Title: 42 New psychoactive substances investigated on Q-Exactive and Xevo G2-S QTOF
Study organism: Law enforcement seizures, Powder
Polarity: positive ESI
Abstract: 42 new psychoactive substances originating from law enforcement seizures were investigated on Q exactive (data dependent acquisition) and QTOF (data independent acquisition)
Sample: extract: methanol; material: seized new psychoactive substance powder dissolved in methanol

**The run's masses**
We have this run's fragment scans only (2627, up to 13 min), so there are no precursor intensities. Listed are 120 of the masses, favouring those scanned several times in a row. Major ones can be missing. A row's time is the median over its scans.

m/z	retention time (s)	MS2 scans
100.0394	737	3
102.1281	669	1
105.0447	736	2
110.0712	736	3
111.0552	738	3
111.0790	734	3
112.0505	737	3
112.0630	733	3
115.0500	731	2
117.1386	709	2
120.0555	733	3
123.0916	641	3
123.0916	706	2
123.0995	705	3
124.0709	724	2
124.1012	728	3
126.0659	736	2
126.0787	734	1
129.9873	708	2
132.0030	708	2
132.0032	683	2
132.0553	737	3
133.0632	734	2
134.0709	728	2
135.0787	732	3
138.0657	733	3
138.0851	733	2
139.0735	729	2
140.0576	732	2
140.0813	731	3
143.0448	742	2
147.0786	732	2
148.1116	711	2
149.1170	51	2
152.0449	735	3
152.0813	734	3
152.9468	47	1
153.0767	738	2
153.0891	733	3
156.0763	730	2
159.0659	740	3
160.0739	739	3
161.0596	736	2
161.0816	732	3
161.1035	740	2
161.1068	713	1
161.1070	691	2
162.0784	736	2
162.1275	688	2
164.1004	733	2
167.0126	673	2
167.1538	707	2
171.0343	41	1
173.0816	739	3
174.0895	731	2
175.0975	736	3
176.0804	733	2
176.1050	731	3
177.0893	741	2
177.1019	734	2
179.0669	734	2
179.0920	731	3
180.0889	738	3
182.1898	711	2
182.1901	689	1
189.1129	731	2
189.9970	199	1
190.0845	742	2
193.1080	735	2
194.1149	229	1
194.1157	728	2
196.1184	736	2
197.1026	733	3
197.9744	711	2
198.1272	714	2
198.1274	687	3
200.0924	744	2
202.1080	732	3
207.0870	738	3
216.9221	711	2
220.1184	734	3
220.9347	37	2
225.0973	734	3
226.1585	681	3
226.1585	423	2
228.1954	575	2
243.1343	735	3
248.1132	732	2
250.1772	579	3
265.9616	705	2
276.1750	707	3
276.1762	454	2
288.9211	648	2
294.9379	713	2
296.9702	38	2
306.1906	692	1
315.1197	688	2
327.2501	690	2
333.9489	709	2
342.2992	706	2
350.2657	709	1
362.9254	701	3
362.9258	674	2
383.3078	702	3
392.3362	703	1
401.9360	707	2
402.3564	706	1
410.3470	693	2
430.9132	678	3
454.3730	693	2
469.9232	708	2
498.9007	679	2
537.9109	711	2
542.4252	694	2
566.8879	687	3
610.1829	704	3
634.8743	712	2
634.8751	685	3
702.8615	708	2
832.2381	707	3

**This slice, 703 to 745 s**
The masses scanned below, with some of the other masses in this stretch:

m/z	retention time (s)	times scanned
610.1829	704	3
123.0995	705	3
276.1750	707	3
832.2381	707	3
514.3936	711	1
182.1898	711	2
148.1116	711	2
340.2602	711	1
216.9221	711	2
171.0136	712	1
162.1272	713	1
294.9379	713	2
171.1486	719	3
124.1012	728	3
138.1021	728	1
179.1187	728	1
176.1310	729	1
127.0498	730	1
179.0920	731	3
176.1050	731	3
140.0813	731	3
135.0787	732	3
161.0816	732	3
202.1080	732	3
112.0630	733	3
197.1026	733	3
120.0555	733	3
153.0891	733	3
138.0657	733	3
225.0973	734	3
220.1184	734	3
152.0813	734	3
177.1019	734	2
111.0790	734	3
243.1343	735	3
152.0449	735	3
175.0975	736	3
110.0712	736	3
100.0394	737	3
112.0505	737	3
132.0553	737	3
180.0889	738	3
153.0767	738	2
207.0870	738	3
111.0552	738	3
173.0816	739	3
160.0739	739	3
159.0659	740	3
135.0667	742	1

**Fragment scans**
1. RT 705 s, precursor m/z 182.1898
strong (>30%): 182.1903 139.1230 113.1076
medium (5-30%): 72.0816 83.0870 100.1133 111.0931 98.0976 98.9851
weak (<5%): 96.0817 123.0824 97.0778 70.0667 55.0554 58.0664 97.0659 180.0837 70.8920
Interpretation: The ion is C12H24N+.

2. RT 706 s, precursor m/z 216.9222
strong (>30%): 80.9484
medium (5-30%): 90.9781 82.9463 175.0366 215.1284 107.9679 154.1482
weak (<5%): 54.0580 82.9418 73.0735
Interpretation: Likely salt cluster ion: C2O2ClF3Na3+.

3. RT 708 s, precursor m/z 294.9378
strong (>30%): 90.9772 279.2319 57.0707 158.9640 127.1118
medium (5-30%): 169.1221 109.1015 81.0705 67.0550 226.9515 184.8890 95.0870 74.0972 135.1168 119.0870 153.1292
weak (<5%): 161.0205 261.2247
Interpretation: Likely salt cluster ion. This scan alone may not settle the call.

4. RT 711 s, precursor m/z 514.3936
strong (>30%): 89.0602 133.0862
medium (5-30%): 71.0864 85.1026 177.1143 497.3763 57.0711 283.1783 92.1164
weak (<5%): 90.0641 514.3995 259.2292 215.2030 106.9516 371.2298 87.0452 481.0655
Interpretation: Ion C25H56NO9+, likely [M+NH4]+ of C25H52O9; structure open. Likely class: Organooxygen compounds.
Fragment ions:
  57.0711 C4H9+
  71.0864 C5H11+
  85.1026 C6H13+
  89.0602 C4H9O2+
  133.0862 C6H13O3+
  177.1143 C8H17O4+
  215.2030 C13H27O2+
  259.2292 C15H31O3+
  283.1783 C12H27O7+
  514.3995 C25H56NO9+ precursor
Candidates for C25H52O9 [M+NH4]+, with the chance of each:
  CCCCCCCCCOCCOCCOCCOCCOCCOCCOCCOCCO (46%)
  CC(C)CCCCCCOCCOCCOCCOCCOCCOCCOCCOCCO (in silico) (3%)
  none of these (51%)

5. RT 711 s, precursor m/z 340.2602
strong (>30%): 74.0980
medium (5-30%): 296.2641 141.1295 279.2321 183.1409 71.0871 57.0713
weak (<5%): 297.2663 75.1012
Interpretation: Tentative composition C18H34N3O3+. This spectrum alone may not be enough to confirm it.
Fragment ions:
  57.0713 C4H9+
  71.0871 C5H11+
  74.0980 C4H12N+
  141.1295 C9H17O+
Candidates for C18H33N3O3 [M+H]+, with the chance of each:
  O=C1CCCCCNC(=O)CCCCCNC(=O)CCCCCN1 (12%)
  O=C1CCCCCNC(=O)CCCCC(=O)NCCCCCCN1 (in silico) (7%)
  none of these (81%)

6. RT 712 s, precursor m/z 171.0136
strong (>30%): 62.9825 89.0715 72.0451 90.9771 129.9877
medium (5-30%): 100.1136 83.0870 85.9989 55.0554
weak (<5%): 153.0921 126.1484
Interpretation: Not annotated.

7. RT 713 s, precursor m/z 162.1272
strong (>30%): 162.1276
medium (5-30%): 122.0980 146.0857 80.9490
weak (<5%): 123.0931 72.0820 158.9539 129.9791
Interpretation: Fragments with one fitting formula: 72.0820 C4H10N+.

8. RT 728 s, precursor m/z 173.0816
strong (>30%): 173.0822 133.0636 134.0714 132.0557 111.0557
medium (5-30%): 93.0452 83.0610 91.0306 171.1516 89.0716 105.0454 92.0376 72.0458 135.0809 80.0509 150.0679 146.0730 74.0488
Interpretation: Tentative composition C9H9N4+. This ion alone may not settle the call.
Fragment ions:
  80.0509 C5H6N+
  91.0306 C5H3N2+
  93.0452 C5H5N2+
  105.0454 C6H5N2+
  132.0557 C7H6N3+
  134.0714 C7H8N3+
  146.0730 C8H8N3+
  173.0822 C9H9N4+ precursor

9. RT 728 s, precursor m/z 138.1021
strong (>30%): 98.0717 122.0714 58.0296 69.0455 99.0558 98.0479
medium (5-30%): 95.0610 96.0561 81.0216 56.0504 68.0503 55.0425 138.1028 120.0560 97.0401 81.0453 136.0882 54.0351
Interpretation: Ion C7H12N3+, likely [M+H]+ of C7H11N3; structure open.
Fragment ions:
  54.0351 C3H4N+
  56.0504 C3H6N+
  68.0503 C4H6N+
  69.0455 C3H5N2+
  81.0453 C4H5N2+
  95.0610 C5H7N2+
  96.0561 C4H6N3+
  98.0717 C4H8N3+
  122.0714 C6H8N3+
  138.1028 C7H12N3+ precursor

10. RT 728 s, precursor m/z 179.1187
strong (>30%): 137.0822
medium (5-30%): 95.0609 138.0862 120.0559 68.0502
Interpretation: Fragments with one fitting formula: 95.0609 C5H7N2+, 68.0502 C4H6N+.

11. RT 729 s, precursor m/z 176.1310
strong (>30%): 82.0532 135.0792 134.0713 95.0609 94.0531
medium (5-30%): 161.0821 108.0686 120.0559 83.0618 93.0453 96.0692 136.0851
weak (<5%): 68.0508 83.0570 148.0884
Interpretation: Neutral losses: C5H8 to 108.0686.

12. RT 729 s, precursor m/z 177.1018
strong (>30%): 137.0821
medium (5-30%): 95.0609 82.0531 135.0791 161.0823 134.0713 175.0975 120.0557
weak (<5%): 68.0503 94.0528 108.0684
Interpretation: Tentative composition C10H13N2O+.

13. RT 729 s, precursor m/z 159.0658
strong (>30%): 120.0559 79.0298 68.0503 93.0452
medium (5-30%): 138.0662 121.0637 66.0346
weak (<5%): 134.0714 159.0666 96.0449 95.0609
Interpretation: Tentative composition C8H7N4+. This ion alone may not settle the call.
Fragment ions:
  66.0346 C4H4N+
  79.0298 C4H3N2+
  93.0452 C5H5N2+
  120.0559 C6H6N3+
  159.0666 C8H7N4+ precursor

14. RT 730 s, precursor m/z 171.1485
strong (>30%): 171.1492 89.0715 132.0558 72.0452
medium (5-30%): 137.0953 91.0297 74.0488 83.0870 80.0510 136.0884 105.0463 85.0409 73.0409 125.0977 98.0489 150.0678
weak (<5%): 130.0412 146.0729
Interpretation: Ion C9H19N2O+, likely [M+H]+ of C9H18N2O; structure open.
Fragment ions:
  72.0452 C3H6NO+
  73.0409 C2H5N2O+
  80.0510 C5H6N+
  83.0870 C6H11+
  85.0409 C3H5N2O+
  89.0715 C3H9N2O+
  125.0977 C8H13O+
  171.1492 C9H19N2O+ precursor

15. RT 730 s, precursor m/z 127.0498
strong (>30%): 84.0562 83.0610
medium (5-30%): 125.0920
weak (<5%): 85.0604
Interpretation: Ion C5H7N2O2+, likely [M+H]+ of C5H6N2O2; structure open. Some main peaks are unassigned, so the spectrum may be mixed.

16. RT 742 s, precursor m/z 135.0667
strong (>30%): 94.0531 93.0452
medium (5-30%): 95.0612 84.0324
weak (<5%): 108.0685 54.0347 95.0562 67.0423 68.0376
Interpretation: Ion C6H7N4+, likely [M+H]+ of C6H6N4; structure open.
Fragment ions:
  93.0452 C5H5N2+
  95.0612 C5H7N2+

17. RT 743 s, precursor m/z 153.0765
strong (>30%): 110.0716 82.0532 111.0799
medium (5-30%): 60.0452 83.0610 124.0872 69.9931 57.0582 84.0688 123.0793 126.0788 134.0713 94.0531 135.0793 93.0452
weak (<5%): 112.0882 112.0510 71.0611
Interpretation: The ion is C6H9N4O+. This ion alone may not settle the call.
Fragment ions:
  60.0452 C2H6NO+
  83.0610 C4H7N2+
  93.0452 C5H5N2+
  110.0716 C5H8N3+
  112.0510 C4H6N3O+

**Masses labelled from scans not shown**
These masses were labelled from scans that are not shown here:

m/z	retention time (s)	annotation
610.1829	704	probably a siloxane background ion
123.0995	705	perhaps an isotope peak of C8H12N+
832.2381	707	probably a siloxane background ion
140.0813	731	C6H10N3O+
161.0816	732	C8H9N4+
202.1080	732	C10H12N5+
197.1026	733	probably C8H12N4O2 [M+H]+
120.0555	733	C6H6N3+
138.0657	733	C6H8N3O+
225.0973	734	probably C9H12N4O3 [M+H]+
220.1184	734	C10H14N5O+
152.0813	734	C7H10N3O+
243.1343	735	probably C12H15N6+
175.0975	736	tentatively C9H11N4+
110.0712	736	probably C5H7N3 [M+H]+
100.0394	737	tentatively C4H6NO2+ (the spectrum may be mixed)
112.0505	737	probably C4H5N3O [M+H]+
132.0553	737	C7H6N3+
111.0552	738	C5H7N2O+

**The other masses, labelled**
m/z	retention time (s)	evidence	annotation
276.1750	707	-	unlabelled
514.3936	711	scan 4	probably C25H52O9 [M+NH4]+
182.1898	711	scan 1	probably C12H24N+
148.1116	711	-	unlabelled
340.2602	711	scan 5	tentatively C18H34N3O3+
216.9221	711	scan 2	probably a salt cluster ion
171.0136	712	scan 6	unlabelled
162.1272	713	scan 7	unlabelled
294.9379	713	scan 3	probably a salt cluster ion
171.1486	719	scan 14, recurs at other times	probably C9H18N2O [M+H]+ (perhaps background, or a peak's tail)
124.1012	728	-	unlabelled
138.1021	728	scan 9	probably C7H11N3 [M+H]+
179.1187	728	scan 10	unlabelled
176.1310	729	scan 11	unlabelled
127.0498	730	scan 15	probably C5H6N2O2 [M+H]+ (the spectrum may be mixed)
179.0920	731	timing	probably [M+H-H2O]+ of the molecule that gives 197.1026 (C8H12N4O2)
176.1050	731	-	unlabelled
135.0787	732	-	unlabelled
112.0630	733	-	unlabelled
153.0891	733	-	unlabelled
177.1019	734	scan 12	tentatively C10H13N2O+
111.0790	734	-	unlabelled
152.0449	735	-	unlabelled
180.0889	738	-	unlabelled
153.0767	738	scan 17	probably C6H9N4O+
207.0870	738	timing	probably [M+H-H2O]+ of the molecule that gives 225.0973 (C9H12N4O3)
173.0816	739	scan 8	tentatively C9H9N4+
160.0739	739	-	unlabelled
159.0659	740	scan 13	tentatively C8H7N4+
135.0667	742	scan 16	probably C6H6N4 [M+H]+

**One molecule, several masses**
- At 733 s, 2 masses probably come from one molecule, C8H12N4O2: 197.1026 [M+H]+ and 179.0920 [M+H-H2O]+.
- At 734 s, 2 masses probably come from one molecule, C9H12N4O3: 225.0973 [M+H]+ and 207.0870 [M+H-H2O]+.